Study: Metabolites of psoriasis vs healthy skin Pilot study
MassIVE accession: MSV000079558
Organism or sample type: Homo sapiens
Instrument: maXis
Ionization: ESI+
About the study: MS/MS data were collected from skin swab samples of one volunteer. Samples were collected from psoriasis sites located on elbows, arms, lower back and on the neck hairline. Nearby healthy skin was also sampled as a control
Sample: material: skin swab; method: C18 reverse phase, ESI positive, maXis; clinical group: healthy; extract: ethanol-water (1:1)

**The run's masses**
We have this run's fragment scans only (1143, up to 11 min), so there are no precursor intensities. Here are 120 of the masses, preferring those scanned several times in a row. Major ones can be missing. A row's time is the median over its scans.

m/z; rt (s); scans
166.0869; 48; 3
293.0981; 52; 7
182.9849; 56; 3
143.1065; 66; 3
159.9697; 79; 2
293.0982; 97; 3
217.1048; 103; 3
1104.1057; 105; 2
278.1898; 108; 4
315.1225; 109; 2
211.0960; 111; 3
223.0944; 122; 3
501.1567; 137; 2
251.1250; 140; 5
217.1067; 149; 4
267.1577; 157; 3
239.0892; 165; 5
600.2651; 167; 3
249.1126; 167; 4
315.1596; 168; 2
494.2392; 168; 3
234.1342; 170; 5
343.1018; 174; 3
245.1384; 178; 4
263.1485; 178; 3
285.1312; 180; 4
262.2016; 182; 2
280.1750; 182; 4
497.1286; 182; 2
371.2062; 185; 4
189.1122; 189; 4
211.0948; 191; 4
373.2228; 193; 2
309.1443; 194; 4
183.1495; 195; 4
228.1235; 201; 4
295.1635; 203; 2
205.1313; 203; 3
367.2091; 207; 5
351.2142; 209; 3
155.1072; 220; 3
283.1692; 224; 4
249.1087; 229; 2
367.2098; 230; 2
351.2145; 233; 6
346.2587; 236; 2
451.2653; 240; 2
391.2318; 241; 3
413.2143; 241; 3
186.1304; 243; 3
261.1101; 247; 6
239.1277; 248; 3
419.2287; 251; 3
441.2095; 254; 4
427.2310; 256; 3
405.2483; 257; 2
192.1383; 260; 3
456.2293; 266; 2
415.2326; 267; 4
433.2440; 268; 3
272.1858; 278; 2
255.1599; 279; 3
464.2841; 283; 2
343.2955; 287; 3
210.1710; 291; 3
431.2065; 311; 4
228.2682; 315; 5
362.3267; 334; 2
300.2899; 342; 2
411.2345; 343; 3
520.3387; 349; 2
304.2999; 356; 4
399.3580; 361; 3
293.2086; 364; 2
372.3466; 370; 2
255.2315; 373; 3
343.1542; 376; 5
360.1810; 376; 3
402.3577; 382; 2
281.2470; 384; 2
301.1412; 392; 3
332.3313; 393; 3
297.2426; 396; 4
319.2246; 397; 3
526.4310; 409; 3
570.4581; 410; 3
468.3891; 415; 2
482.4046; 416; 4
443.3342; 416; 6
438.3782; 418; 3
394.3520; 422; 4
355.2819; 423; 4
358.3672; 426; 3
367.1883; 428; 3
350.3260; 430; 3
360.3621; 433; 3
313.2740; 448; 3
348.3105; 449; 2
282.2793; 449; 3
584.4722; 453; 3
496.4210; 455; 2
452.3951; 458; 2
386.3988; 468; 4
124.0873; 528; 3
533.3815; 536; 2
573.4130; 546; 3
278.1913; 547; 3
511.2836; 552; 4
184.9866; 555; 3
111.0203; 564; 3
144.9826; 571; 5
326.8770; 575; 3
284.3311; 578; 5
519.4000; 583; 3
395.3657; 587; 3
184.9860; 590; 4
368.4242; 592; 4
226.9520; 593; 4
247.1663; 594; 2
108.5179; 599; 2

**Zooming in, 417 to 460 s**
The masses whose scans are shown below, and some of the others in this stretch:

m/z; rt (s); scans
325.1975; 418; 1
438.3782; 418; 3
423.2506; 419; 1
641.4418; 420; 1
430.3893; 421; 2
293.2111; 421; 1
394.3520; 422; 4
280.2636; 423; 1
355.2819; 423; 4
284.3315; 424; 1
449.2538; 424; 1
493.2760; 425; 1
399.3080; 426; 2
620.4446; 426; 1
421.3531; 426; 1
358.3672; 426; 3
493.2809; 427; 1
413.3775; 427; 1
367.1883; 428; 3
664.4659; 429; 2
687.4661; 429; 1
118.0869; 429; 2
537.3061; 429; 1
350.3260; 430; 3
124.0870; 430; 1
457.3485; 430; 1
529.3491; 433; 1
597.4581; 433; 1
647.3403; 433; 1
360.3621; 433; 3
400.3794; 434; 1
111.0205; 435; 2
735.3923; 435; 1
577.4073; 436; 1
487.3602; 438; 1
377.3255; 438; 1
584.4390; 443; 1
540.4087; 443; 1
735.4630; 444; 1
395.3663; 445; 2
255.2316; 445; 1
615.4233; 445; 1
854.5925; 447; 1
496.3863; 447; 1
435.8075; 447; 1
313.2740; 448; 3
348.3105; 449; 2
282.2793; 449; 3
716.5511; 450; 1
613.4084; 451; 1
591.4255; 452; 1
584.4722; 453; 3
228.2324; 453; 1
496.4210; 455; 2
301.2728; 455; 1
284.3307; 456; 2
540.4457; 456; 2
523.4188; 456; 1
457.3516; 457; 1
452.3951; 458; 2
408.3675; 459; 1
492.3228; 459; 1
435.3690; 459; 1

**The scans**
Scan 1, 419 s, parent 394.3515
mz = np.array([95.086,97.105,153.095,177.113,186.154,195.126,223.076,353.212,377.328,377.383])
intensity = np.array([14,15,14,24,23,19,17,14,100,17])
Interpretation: Best ion formula, uncertain: C21H48NO5+. This scan alone may not settle the call. Much of the strong signal is not assigned to this ion.

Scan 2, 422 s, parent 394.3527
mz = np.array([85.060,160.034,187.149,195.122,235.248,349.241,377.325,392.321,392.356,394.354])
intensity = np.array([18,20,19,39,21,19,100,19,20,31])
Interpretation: Best ion formula, uncertain: C21H48NO5+. This scan alone may not settle the call. Much of the strong signal is not assigned to this ion.

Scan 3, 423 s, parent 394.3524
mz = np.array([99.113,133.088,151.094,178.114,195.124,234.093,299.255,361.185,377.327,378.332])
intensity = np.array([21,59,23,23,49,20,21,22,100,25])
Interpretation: Best ion formula, uncertain: C21H48NO5+. Much of the strong signal is not assigned to this ion.

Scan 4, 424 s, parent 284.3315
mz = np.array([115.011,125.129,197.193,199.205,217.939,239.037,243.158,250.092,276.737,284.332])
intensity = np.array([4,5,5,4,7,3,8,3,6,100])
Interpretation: Best ion formula, uncertain: C19H42N+. This scan alone may not settle the call.

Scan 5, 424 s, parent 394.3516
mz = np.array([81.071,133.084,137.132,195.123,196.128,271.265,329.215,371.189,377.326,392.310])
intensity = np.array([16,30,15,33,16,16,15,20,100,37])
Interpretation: Best ion formula, uncertain: C21H48NO5+. This scan alone may not settle the call. Much of the strong signal is not assigned to this ion.

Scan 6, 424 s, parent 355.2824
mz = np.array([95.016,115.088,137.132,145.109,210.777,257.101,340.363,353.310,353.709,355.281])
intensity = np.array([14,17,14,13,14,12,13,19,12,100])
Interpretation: Best ion formula, uncertain: C19H40NaO4+. This ion alone may not settle the call. Much of the strong signal is not assigned to this ion.

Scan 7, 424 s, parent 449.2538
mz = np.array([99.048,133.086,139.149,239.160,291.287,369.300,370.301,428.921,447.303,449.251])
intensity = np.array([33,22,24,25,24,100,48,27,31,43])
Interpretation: Fragments with one fitting formula: 139.149 C10H19+, 133.086 C6H13O3+. Commonly read as 133.086 (polyethylene glycol unit), though other structures fit. No confident formula. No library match.

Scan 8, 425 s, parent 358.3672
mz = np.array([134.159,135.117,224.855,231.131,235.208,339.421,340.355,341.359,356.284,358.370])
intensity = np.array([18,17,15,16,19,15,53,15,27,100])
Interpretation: Fragments with one fitting formula: 135.117 C10H15+. No confident formula. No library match.

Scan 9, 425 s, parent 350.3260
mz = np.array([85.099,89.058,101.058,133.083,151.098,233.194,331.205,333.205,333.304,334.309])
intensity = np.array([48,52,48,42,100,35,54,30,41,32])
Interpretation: Best ion formula, uncertain: C19H44NO4+. This scan alone may not settle the call.

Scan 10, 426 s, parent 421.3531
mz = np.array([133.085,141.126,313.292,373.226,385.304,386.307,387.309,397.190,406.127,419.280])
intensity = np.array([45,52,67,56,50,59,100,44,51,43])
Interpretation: Best ion formula, uncertain: C23H49O6+. This spectrum alone may not be enough to confirm it. Much of the strong signal is not assigned to this ion.

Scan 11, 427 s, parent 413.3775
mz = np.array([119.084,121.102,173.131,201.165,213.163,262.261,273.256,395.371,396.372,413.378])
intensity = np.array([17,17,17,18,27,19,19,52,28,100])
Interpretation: Best ion formula, uncertain: C29H49O+. Much of the strong signal is not assigned to this ion.

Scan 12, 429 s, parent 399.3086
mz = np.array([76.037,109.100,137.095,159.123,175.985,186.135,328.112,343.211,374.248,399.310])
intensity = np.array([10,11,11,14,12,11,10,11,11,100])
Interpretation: Best ion formula, uncertain: C21H44NaO5+. This ion alone may not settle the call.

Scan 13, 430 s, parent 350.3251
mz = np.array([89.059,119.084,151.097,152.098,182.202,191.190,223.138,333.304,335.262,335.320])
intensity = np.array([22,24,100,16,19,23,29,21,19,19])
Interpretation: Best ion formula, uncertain: C19H44NO4+. This scan alone may not settle the call.

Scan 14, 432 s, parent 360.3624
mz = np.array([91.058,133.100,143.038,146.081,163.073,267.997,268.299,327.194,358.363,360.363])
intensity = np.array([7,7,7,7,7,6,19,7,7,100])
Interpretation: Tentatively Cetalkonium, CCCCCCCCCCCCCCCC[N+](C)(C)Cc1ccccc1 or a related isomer (C25H46N, [M]+).

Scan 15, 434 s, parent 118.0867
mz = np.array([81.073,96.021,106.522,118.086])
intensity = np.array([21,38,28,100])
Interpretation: Best ion formula, uncertain: C5H12NO2+. This scan alone may not settle the call.

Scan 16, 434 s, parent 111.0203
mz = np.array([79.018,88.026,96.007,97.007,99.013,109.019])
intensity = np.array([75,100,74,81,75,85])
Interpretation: Best ion formula, uncertain: C2H8O3P+. This scan alone may not settle the call. Much of the strong signal is not assigned to this ion.

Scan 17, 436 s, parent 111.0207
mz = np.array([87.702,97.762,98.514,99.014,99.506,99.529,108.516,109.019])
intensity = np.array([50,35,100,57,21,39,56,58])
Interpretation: Best ion formula, uncertain: C2H8O3P+. This scan alone may not settle the call. Much of the strong signal is not assigned to this ion.

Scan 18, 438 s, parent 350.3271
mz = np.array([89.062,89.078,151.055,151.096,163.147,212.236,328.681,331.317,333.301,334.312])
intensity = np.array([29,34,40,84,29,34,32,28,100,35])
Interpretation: Likely 2-[2-(2-tridecoxyethoxy)ethoxy]ethanol, CCCCCCCCCCCCCOCCOCCOCCO or a close isomer (C19H40O4, [M+NH4]+).

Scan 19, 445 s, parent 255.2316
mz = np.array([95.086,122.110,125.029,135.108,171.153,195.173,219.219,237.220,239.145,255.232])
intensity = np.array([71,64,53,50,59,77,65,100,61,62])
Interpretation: Best ion formula, uncertain: C16H31O2+.

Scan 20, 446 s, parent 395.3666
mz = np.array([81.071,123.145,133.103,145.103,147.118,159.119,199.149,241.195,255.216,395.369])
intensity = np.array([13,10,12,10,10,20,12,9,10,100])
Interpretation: Ion formula C29H47+; adduct and structure open. This scan alone may not settle the call.

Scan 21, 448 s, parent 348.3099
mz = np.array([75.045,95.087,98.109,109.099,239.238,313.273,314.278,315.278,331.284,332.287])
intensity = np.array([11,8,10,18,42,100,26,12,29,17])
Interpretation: A weak lead: MG 16:0, C19H38O4, [M+NH4]+. This scan alone may not settle the call. Confidence 0.53.
Assigned peaks:
- m/z 331.284 C19H39O4+ loss of NH3
- m/z 313.273 C19H37O3+ loss of H2O + NH3
- m/z 239.238 C16H31O+
- m/z 75.045 C3H7O2+

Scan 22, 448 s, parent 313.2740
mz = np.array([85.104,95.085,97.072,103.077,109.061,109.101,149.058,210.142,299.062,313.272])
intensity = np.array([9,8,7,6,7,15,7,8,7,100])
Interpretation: Ion formula C19H37O3+; adduct and structure open.

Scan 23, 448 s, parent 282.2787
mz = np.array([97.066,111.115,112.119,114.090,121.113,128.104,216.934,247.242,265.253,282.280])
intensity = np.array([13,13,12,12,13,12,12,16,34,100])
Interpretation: Likely the lipid FA 18:1 amide (C18H35NO, [M+H]+).

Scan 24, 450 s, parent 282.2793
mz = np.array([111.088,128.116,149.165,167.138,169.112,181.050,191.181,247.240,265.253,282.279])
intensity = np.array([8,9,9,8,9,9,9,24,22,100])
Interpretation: Best ion formula, uncertain: C18H36NO+.

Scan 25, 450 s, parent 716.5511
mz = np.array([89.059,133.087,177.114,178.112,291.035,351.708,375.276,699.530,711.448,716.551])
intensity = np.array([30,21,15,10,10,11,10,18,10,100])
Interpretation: Best ion formula, uncertain: C36H78NO12+.

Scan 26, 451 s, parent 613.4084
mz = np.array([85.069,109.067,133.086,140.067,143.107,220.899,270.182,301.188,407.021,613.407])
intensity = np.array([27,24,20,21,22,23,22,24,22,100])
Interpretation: Ion formula C35H58NaO7+; adduct and structure open. This ion alone may not settle the call.

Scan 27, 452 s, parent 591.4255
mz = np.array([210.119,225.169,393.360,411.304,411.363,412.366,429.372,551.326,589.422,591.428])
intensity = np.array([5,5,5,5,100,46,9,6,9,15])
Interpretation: Best ion formula, uncertain: C35H59O7+. This scan alone may not settle the call. Confidence 0.80.
Assigned peaks:
- m/z 591.428 C35H59O7+ precursor
- m/z 429.372 C29H49O2+ loss of C6H10O5
- m/z 411.363 C29H47O+ loss of C6H12O6

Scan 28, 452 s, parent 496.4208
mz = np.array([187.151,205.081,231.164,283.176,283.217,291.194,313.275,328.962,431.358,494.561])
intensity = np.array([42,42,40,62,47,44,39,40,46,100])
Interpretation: Ion formula C26H58NO7+; adduct and structure open. This scan alone may not settle the call. Much of the strong signal is not assigned to this ion.

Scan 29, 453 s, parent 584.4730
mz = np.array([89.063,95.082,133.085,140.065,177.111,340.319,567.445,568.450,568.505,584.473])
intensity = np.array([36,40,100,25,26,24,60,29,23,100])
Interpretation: Best ion formula, uncertain: C30H66NO9+.

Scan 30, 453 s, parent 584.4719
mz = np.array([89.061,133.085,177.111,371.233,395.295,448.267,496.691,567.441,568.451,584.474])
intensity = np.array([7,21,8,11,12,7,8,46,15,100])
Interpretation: Best ion formula, uncertain: C30H66NO9+. This scan alone may not settle the call.

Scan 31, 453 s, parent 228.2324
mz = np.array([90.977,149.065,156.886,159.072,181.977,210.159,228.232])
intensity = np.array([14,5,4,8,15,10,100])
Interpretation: Best ion formula, uncertain: C14H30NO+. This scan alone may not settle the call.

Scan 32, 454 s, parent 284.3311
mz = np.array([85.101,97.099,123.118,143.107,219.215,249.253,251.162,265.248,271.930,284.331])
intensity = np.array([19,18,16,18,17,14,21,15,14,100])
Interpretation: Fragments with one fitting formula: 85.101 C6H13+. No confident formula. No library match.

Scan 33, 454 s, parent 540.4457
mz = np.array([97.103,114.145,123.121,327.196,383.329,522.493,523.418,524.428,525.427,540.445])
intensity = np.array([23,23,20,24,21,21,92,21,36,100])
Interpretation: Best ion formula, uncertain: C28H62NO8+. This scan alone may not settle the call. Much of the strong signal is not assigned to this ion.

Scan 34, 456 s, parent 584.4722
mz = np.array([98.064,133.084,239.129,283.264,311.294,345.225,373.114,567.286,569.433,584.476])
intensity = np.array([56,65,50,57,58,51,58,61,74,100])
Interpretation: Best ion formula, uncertain: C30H66NO9+. This scan alone may not settle the call. Much of the strong signal is not assigned to this ion.

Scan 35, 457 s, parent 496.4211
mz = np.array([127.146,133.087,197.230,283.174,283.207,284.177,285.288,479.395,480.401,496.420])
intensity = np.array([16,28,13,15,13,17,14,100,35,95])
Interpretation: Best ion formula, uncertain: C26H58NO7+. Confidence 0.57.
Assigned peaks:
- m/z 496.420 C26H58NO7+ precursor
- m/z 479.395 C26H55O7+ loss of NH3
- m/z 283.174 C12H27O7+
Structure candidates for C26H54O7 [M+NH4]+, most likely first:
- 3,6,9,12,15,18-Hexaoxadotriacontan-1-ol, CCCCCCCCCCCCCCOCCOCCOCCOCCOCCOCCO, p=0.37
- none of these, p=0.63

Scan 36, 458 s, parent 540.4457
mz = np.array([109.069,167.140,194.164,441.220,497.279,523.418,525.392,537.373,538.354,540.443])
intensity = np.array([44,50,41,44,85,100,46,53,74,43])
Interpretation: Losses from the precursor: NH3 to 523.418. No confident formula. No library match.

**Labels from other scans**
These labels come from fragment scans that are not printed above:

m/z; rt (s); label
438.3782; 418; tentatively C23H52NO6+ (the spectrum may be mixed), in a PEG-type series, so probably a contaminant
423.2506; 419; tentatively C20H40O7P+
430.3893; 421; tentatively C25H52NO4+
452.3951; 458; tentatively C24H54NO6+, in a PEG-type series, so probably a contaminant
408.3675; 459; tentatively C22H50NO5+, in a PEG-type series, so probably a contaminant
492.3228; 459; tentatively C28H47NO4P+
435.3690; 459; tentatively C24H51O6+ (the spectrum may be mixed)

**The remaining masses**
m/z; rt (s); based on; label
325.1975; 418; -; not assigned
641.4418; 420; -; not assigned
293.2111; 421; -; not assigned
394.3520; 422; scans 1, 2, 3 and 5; tentatively C21H48NO5+ (the spectrum may be mixed), in a PEG-type series, so probably a contaminant
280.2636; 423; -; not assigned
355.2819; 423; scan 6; tentatively C19H40NaO4+ (the spectrum may be mixed)
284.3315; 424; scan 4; tentatively C19H42N+
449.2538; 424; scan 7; not assigned
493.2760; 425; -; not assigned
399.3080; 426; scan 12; tentatively C21H44NaO5+
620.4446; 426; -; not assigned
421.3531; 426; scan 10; tentatively C23H49O6+ (the spectrum may be mixed)
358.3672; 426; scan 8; not assigned
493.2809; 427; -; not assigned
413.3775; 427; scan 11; tentatively C29H49O+ (the spectrum may be mixed)
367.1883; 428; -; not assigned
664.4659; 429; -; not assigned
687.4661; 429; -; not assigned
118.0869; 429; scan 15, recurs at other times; tentatively C5H12NO2+ (perhaps background, or a peak's tail)
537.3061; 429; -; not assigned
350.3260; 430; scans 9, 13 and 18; likely 2-[2-(2-tridecoxyethoxy)ethoxy]ethanol or an isomer, C19H40O4 [M+NH4]+, usually a lab contaminant
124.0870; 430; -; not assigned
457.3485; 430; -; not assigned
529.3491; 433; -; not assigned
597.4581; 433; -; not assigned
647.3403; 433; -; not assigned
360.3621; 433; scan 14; tentatively Cetalkonium or an isomer, C25H46N [M]+, usually a lab contaminant
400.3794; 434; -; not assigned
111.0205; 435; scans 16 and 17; tentatively C2H8O3P+ (the spectrum may be mixed)
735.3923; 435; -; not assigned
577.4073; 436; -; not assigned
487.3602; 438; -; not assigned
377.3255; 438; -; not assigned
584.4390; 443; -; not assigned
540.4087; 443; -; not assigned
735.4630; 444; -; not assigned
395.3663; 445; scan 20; probably C29H47+
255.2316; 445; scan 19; tentatively C16H31O2+
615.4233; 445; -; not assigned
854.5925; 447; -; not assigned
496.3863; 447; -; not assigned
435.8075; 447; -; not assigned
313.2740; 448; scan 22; probably C19H37O3+
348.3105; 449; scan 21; tentatively MG 16:0, C19H38O4 [M+NH4]+
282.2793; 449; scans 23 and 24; likely FA 18:1 amide, C18H35NO [M+H]+, usually a lab contaminant
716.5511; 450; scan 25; tentatively C36H78NO12+
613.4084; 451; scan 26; probably C35H58NaO7+
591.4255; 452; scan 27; tentatively C35H59O7+
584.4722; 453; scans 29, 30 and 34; tentatively C30H66NO9+, in a PEG-type series, so probably a contaminant
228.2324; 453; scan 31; tentatively C14H30NO+
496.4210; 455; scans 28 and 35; probably C26H58NO7+ (the spectrum may be mixed), in a PEG-type series, so probably a contaminant
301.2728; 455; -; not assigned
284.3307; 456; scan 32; not assigned
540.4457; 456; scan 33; tentatively C28H62NO8+ (the spectrum may be mixed), in a PEG-type series, so probably a contaminant
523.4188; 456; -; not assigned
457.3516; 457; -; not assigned